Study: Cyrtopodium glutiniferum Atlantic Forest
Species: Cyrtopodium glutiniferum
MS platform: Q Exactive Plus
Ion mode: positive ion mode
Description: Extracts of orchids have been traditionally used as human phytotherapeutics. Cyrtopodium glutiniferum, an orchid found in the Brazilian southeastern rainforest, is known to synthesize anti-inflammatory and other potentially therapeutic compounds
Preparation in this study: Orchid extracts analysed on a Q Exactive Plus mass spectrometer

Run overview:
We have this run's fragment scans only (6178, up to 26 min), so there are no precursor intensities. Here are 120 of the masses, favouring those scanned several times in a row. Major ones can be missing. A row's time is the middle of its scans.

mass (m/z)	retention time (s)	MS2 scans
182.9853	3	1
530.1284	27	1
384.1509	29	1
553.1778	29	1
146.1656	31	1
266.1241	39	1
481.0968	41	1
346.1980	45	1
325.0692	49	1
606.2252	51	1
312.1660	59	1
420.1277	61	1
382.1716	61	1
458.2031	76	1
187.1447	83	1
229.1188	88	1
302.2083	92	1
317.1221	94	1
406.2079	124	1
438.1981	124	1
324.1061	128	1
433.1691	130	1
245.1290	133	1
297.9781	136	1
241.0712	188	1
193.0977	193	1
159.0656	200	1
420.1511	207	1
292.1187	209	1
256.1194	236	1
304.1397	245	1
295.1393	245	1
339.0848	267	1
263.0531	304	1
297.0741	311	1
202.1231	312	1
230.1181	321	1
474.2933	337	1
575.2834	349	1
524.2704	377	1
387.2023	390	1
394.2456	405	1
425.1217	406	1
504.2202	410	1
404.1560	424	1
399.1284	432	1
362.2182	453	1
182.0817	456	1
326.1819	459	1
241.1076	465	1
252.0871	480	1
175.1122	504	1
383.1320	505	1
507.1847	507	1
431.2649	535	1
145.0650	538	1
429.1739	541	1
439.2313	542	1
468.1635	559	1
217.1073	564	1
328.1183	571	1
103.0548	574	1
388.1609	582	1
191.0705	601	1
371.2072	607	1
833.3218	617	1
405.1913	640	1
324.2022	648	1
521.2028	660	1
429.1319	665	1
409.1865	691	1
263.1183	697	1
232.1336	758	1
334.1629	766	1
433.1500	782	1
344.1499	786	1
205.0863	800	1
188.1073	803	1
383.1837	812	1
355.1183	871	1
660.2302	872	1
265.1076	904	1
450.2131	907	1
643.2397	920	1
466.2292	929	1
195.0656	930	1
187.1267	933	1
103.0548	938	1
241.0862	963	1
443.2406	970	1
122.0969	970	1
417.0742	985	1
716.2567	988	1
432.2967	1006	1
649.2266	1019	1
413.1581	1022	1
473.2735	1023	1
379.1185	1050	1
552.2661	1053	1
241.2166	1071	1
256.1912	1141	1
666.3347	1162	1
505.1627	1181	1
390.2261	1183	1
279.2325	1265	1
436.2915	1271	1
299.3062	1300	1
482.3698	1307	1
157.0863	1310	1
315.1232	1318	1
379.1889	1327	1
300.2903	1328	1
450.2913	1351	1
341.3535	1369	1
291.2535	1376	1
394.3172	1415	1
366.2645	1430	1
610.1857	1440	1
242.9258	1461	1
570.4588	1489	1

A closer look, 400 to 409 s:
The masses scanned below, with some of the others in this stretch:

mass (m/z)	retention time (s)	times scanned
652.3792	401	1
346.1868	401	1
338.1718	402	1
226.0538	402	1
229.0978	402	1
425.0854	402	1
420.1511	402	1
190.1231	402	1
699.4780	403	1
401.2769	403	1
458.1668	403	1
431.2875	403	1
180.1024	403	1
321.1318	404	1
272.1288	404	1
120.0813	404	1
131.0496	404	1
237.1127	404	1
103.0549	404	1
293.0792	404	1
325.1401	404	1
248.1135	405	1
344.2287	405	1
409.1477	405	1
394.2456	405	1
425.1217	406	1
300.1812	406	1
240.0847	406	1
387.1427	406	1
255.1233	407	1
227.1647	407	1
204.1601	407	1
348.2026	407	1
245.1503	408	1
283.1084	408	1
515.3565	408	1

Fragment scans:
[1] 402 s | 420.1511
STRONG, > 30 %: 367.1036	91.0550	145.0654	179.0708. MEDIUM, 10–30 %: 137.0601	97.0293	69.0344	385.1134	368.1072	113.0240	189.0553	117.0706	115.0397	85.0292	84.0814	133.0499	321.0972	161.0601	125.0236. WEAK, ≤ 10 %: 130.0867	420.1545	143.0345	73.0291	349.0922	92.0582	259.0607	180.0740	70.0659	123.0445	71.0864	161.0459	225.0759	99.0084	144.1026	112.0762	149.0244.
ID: Ion formula C17H26NO11+; adduct and structure open. Estimated probability 0.94.
Peak formulas, by exact mass: m/z 69.0344 C4H5O+ | m/z 73.0291 C3H5O2+ | m/z 85.0292 C4H5O2+ | m/z 91.0550 C7H7+ | m/z 97.0293 C5H5O2+ | m/z 113.0240 C5H5O3+ | m/z 115.0397 C5H7O3+ | m/z 117.0706 C9H9+ | m/z 125.0236 C6H5O3+ | m/z 133.0499 C5H9O4+ | m/z 137.0601 C8H9O2+ | m/z 143.0345 C6H7O4+ | m/z 145.0654 C10H9O+ | m/z 161.0601 C10H9O2+ | m/z 179.0708 C10H11O3+ | m/z 189.0553 C11H9O3+ | m/z 259.0607 C14H11O5+ | m/z 367.1036 C17H19O9+ loss of 2 H2O + NH3 | m/z 420.1545 C17H26NO11+ (precursor)

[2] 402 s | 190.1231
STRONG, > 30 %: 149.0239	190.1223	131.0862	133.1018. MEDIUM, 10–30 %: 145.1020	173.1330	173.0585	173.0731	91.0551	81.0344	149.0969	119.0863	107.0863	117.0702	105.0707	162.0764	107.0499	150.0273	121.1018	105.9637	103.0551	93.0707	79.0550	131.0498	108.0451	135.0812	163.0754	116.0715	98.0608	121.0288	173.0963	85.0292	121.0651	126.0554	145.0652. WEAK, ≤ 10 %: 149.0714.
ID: Best ion formula, uncertain: C12H16NO+. Estimated probability 0.79.
Peak formulas, by exact mass: m/z 79.0550 C6H7+ loss of C6H9NO | m/z 81.0344 C5H5O+ loss of C7H11N | m/z 91.0551 C7H7+ loss of C5H9NO | m/z 93.0707 C7H9+ loss of C5H7NO | m/z 98.0608 C5H8NO+ loss of C7H8 | m/z 103.0551 C8H7+ loss of C4H9NO | m/z 105.0707 C8H9+ loss of C4H7NO | m/z 107.0499 C7H7O+ loss of C5H9N | m/z 107.0863 C8H11+ loss of C4H5NO | m/z 108.0451 C6H6NO+ loss of C6H10 | m/z 117.0702 C9H9+ loss of C3H7NO | m/z 119.0863 C9H11+ loss of C3H5NO | m/z 121.0651 C8H9O+ loss of C4H7N | m/z 121.1018 C9H13+ loss of C3H3NO | m/z 131.0498 C9H7O+ loss of C3H9N | m/z 131.0862 C10H11+ loss of C2H5NO | m/z 133.1018 C10H13+ loss of C2H3NO | m/z 135.0812 C9H11O+ loss of C3H5N | m/z 145.0652 C10H9O+ loss of C2H7N | m/z 145.1020 C11H13+ loss of CH3NO | m/z 149.0969 C10H13O+ loss of C2H3N | m/z 173.0963 C12H13O+ loss of NH3 | m/z 190.1223 C12H16NO+ (precursor)

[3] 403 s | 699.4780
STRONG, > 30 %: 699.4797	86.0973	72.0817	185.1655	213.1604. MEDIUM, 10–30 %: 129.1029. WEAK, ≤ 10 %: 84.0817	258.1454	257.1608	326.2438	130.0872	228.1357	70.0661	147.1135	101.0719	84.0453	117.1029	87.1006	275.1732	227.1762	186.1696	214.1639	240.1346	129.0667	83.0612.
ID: Ion formula C33H63N8O8+; adduct and structure open. Estimated probability 0.99. Class: Carboxylic acids and derivatives.
Peak formulas, by exact mass: m/z 70.0661 C4H8N+ | m/z 72.0817 C4H10N+ | m/z 84.0453 C4H6NO+ | m/z 84.0817 C5H10N+ | m/z 86.0973 C5H12N+ | m/z 101.0719 C4H9N2O+ | m/z 117.1029 C5H13N2O+ | m/z 129.1029 C6H13N2O+ | m/z 130.0872 C6H12NO2+ | m/z 147.1135 C6H15N2O2+ | m/z 185.1655 C10H21N2O+ | m/z 213.1604 C11H21N2O2+ | m/z 228.1357 C10H18N3O3+ | m/z 258.1454 C11H20N3O4+ | m/z 699.4797 C33H63N8O8+ (precursor)

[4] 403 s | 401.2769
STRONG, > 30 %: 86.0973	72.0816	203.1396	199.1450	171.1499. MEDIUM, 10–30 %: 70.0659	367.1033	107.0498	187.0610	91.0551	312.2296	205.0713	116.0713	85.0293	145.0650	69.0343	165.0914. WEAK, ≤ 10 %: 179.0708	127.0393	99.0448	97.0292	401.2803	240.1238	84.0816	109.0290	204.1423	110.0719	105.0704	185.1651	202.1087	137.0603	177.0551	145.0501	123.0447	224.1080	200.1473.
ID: Likely formula C19H36N4O5 ([M+H]+, ion C19H37N4O5+). Estimated probability 0.93.
Ranked candidates for C19H36N4O5 [M+H]+: CCC(C)C(NC(=O)C(NC(=O)C(N)C(C)C)C(C)C)C(=O)NC(C)C(=O)O 0.13 | CCC(C)C(NC(=O)C(C)NC(=O)C(NC(=O)C(N)C(C)C)C(C)C)C(=O)O (in silico) 0.06 | CC(C)CC(NC(=O)C(C)NC(=O)C(NC(=O)C(N)C(C)C)C(C)C)C(=O)O (in silico) 0.05 | something else 0.76
Peak formulas, by exact mass: m/z 69.0343 C4H5O+ | m/z 70.0659 C4H8N+ | m/z 72.0816 C4H10N+ | m/z 84.0816 C5H10N+ | m/z 85.0293 C4H5O2+ | m/z 86.0973 C5H12N+ | m/z 91.0551 C7H7+ | m/z 97.0292 C5H5O2+ | m/z 99.0448 C5H7O2+ | m/z 105.0704 C8H9+ | m/z 107.0498 C7H7O+ | m/z 109.0290 C6H5O2+ | m/z 110.0719 C5H8N3+ | m/z 116.0713 C5H10NO2+ | m/z 127.0393 C6H7O3+ | m/z 137.0603 C8H9O2+ | m/z 145.0650 C10H9O+ | m/z 165.0914 C10H13O2+ | m/z 171.1499 C9H19N2O+ | m/z 179.0708 C10H11O3+ | m/z 185.1651 C10H21N2O+ | m/z 187.0610 C8H11O5+ | m/z 199.1450 C10H19N2O2+ | m/z 202.1087 C9H16NO4+ loss of C10H21N3O | m/z 203.1396 C9H19N2O3+ loss of C10H18N2O2 | m/z 240.1238 C12H18NO4+ loss of C7H19N3O | m/z 312.2296 C16H30N3O3+ loss of C3H7NO2 | m/z 401.2803 C19H37N4O5+ (precursor)

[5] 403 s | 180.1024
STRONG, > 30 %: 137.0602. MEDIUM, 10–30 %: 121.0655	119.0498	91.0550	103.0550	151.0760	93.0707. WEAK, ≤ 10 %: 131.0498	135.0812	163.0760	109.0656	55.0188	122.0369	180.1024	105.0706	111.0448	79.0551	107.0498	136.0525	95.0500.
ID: Level 3: related to the [M+H]+ ion of m-Tyramine, NCCc1cccc(O)c1, with +C2H2O (+42.0106 Da). So [M+H]+ of C10H13NO2. The link is tentative.
Peak formulas, by exact mass: m/z 55.0188 C3H3O+ loss of C7H11NO | m/z 91.0550 C7H7+ loss of C3H7NO2 | m/z 93.0707 C7H9+ loss of C3H5NO2 | m/z 95.0500 C6H7O+ loss of C4H7NO | m/z 103.0550 C8H7+ loss of C2H7NO2 | m/z 107.0498 C7H7O+ loss of C3H7NO | m/z 119.0498 C8H7O+ loss of C2H7NO | m/z 121.0655 C8H9O+ loss of C2H5NO | m/z 135.0812 C9H11O+ loss of CH3NO | m/z 137.0602 C8H9O2+ loss of C2H5N | m/z 163.0760 C10H11O2+ loss of NH3 | m/z 180.1024 C10H14NO2+ (precursor)

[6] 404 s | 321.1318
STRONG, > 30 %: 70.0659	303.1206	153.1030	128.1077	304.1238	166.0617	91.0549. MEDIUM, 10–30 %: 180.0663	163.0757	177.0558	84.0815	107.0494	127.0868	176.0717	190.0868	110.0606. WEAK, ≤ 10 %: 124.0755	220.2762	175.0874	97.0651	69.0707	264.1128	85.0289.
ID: Small ions: 166.0617 C7H8N3O2+, 153.1030 C8H13N2O+, 128.1077 C7H14NO+, 127.0868 C6H11N2O+, 110.0606 C6H8NO+, 107.0494 C7H7O+, 97.0651 C6H9O+, 91.0549 C7H7+, 85.0289 C4H5O2+, 84.0815 C5H10N+, 70.0659 C4H8N+, 69.0707 C5H9+.

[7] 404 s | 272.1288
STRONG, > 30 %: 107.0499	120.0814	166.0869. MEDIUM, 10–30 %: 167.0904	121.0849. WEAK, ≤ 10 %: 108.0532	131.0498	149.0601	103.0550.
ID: Level 2: C16H17NO3 | [M+H]+ | c1cccc(CC(NCc2ccccc2O)C(=O)O)c1 Isomers are not excluded.
Peak formulas, by exact mass: m/z 103.0550 C8H7+ loss of C8H11NO3 | m/z 107.0499 C7H7O+ (piece *Cc1ccccc1O) | m/z 120.0814 C8H10N+ phenylalanine immonium | m/z 131.0498 C9H7O+ loss of C7H11NO2 | m/z 149.0601 C9H9O2+ (piece *C(Cc1ccccc1)C(=O)O) | m/z 166.0869 C9H12NO2+ (piece *NC(Cc1ccccc1)C(=O)O)

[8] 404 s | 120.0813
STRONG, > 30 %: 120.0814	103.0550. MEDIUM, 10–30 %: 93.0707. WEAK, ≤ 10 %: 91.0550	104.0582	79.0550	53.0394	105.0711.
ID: Ion formula C8H10N+; adduct and structure open. Estimated probability 1.00.
Peak formulas, by exact mass: m/z 53.0394 C4H5+ loss of C4H5N | m/z 79.0550 C6H7+ loss of C2H3N | m/z 91.0550 C7H7+ loss of CH3N | m/z 93.0707 C7H9+ loss of HCN | m/z 103.0550 C8H7+ loss of NH3 | m/z 120.0814 C8H10N+ (precursor)

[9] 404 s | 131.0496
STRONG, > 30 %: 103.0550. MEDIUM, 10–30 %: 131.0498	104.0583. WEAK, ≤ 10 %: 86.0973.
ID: Ion formula C9H7O+; adduct and structure open. May be an in-source fragment. Estimated probability 1.00.
Peak formulas, by exact mass: m/z 103.0550 C8H7+ loss of CO | m/z 131.0498 C9H7O+ (precursor)

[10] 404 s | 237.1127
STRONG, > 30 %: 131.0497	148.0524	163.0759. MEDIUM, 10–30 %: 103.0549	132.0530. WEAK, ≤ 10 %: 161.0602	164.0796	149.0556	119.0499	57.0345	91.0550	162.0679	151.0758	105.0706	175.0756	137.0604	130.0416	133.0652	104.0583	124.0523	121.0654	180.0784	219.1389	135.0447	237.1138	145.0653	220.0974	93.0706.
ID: Ion formula C13H17O4+; adduct and structure open. Estimated probability 1.00.
Peak formulas, by exact mass: m/z 57.0345 C3H5O+ loss of C10H12O3 | m/z 91.0550 C7H7+ loss of C6H10O4 | m/z 103.0549 C8H7+ loss of C5H10O4 | m/z 105.0706 C8H9+ loss of C5H8O4 | m/z 119.0499 C8H7O+ loss of C5H10O3 | m/z 131.0497 C9H7O+ loss of C4H10O3 | m/z 148.0524 C9H8O2+• | m/z 151.0758 C9H11O2+ loss of C4H6O2 | m/z 161.0602 C10H9O2+ loss of C3H8O2 | m/z 163.0759 C10H11O2+ loss of C3H6O2 | m/z 237.1138 C13H17O4+ (precursor)

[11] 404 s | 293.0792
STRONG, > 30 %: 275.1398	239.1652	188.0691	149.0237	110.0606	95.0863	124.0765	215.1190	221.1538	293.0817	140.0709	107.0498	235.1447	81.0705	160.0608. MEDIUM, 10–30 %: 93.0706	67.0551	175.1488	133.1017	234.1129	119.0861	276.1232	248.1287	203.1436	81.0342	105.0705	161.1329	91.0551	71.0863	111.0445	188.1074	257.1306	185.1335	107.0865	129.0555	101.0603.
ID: Best ion formula, uncertain: C13H18KO5+. This ion alone may not settle the call.

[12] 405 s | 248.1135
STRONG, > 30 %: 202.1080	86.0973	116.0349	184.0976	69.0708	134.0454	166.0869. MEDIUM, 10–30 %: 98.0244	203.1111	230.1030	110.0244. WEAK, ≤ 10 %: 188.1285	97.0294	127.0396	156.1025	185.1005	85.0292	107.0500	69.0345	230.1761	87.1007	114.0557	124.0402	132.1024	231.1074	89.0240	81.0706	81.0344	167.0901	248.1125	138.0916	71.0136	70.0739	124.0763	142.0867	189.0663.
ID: Likely formula C10H17NO6 ([M+H]+, ion C10H18NO6+). Estimated probability 0.98. Class: Carboxylic acids and derivatives.
Ranked candidates for C10H17NO6 [M+H]+: CCC(C)C(NC(=O)C(O)CC(=O)O)C(=O)O (in silico) 0.16 | CCC(C)C(NC(=O)CC(O)C(=O)O)C(=O)O 0.05 | something else 0.79
Peak formulas, by exact mass: m/z 69.0345 C4H5O+ loss of C6H13NO5 | m/z 69.0708 C5H9+ loss of C5H9NO6 | m/z 85.0292 C4H5O2+ loss of C6H13NO4 | m/z 86.0973 C5H12N+ loss of C5H6O6 | m/z 97.0294 C5H5O2+ loss of C5H13NO4 | m/z 98.0244 C4H4NO2+ loss of C6H14O4 | m/z 107.0500 C7H7O+ | m/z 110.0244 C5H4NO2+ | m/z 114.0557 C5H8NO2+ loss of C5H10O4 | m/z 116.0349 C4H6NO3+ loss of C6H12O3 | m/z 124.0402 C6H6NO2+ | m/z 127.0396 C6H7O3+ loss of C4H11NO3 | m/z 132.1024 C6H14NO2+ loss of C4H4O4 | m/z 134.0454 C4H8NO4+ loss of C6H10O2 | m/z 156.1025 C8H14NO2+ loss of C2H4O4 | m/z 166.0869 C9H12NO2+ | m/z 184.0976 C9H14NO3+ loss of CH2O2 + H2O | m/z 202.1080 C9H16NO4+ loss of CH2O2 | m/z 230.1030 C10H16NO5+ loss of H2O | m/z 248.1125 C10H18NO6+ (precursor)

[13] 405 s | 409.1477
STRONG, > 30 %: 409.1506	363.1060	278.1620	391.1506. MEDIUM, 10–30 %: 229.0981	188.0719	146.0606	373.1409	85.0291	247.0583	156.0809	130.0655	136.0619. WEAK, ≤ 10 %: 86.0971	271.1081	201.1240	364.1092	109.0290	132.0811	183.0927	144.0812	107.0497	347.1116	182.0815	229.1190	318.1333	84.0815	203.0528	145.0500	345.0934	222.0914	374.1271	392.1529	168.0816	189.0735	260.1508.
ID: Precursor loses C2H6O to 363.1060. Small ions: 145.0500 C6H9O4+, 144.0812 C10H10N+, 132.0811 C9H10N+, 130.0655 C9H8N+, 109.0290 C6H5O2+, 107.0497 C7H7O+, 86.0971 C5H12N+, 85.0291 C4H5O2+, 84.0815 C5H10N+.

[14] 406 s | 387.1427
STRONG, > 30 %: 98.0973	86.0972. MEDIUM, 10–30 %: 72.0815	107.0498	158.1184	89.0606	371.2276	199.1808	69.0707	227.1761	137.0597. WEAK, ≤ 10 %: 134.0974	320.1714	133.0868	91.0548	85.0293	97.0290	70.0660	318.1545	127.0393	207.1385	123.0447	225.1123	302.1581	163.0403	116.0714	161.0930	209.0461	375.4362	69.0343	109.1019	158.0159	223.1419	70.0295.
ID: Small ions: 158.1184 C8H16NO2+, 134.0974 C9H12N+, 133.0868 C6H13O3+, 127.0393 C6H7O3+, 107.0498 C7H7O+, 98.0973 C6H12N+, 97.0290 C5H5O2+, 91.0548 C7H7+, 89.0606 C4H9O2+, 86.0972 C5H12N+, 85.0293 C4H5O2+, 72.0815 C4H10N+, 69.0707 C5H9+.

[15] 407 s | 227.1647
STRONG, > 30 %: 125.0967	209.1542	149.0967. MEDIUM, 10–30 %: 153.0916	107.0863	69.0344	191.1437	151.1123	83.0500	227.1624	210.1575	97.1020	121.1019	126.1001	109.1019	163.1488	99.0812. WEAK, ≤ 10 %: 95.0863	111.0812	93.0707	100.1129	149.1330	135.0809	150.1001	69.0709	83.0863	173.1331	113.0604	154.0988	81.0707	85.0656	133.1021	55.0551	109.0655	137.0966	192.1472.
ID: Ion formula C13H23O3+; adduct and structure open. Estimated probability 1.00.
Peak formulas, by exact mass: m/z 55.0551 C4H7+ loss of C9H16O3 | m/z 69.0344 C4H5O+ loss of C9H18O2 | m/z 69.0709 C5H9+ loss of C8H14O3 | m/z 81.0707 C6H9+ loss of C7H14O3 | m/z 83.0500 C5H7O+ loss of C8H16O2 | m/z 83.0863 C6H11+ loss of C7H12O3 | m/z 85.0656 C5H9O+ loss of C8H14O2 | m/z 93.0707 C7H9+ loss of C6H14O3 | m/z 95.0863 C7H11+ loss of C6H12O3 | m/z 97.1020 C7H13+ loss of C6H10O3 | m/z 99.0812 C6H11O+ loss of C7H12O2 | m/z 107.0863 C8H11+ loss of C5H12O3 | m/z 109.0655 C7H9O+ loss of C6H14O2 | m/z 109.1019 C8H13+ loss of C5H10O3 | m/z 111.0812 C7H11O+ loss of C6H12O2 | m/z 113.0604 C6H9O2+ loss of C7H14O | m/z 121.1019 C9H13+ loss of C4H10O3 | m/z 125.0967 C8H13O+ loss of C5H10O2 | m/z 133.1021 C10H13+ | m/z 149.0967 C10H13O+ | m/z 149.1330 C11H17+ loss of C2H6O3 | m/z 151.1123 C10H15O+ loss of C3H8O2 | m/z 153.0916 C9H13O2+ loss of C4H10O | m/z 163.1488 C12H19+ loss of CH2O2 + H2O | m/z 173.1331 C13H17+ loss of 3 H2O | m/z 191.1437 C13H19O+ loss of 2 H2O | m/z 209.1542 C13H21O2+ loss of H2O

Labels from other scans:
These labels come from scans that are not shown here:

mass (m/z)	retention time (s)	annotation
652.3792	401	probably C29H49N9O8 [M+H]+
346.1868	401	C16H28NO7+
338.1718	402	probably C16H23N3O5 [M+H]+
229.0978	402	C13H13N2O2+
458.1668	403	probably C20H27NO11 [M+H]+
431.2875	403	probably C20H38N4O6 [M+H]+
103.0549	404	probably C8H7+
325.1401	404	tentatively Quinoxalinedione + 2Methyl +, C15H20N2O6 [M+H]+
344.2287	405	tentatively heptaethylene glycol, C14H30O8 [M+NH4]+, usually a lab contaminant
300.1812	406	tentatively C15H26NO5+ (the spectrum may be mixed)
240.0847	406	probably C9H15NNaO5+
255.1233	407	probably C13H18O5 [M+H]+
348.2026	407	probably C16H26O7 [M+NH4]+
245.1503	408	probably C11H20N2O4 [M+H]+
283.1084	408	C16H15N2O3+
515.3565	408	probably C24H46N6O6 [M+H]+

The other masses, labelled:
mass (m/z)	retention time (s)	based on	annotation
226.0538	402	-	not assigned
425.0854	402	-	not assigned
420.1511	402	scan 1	C17H26NO11+
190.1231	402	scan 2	tentatively C12H16NO+
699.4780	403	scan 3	C33H63N8O8+
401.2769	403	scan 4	probably C19H36N4O5 [M+H]+
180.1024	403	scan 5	probably C10H13NO2 [M+H]+
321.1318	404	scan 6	not assigned
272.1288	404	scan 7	putatively O=C(O)C(Cc1ccccc1)NCc1ccccc1O, C16H17NO3 [M+H]+
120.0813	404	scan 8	C8H10N+
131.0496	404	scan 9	C9H7O+
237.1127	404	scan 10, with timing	probably [M+H-H2O]+ of the molecule that gives 255.1233 (C13H18O5)
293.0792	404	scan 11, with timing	probably [M+K]+ of the molecule that gives 255.1233 (C13H18O5)
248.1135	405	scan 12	probably C10H17NO6 [M+H]+
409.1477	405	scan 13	not assigned
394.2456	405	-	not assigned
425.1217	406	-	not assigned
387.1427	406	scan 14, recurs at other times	not assigned (perhaps background, or a peak's tail)
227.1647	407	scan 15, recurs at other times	C13H23O3+ (perhaps background, or a peak's tail)
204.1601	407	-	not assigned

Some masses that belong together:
- At 407 s, 3 masses probably come from one molecule, C13H18O5: 255.1233 [M+H]+, 293.0792 [M+K]+ and 237.1127 [M+H-H2O]+.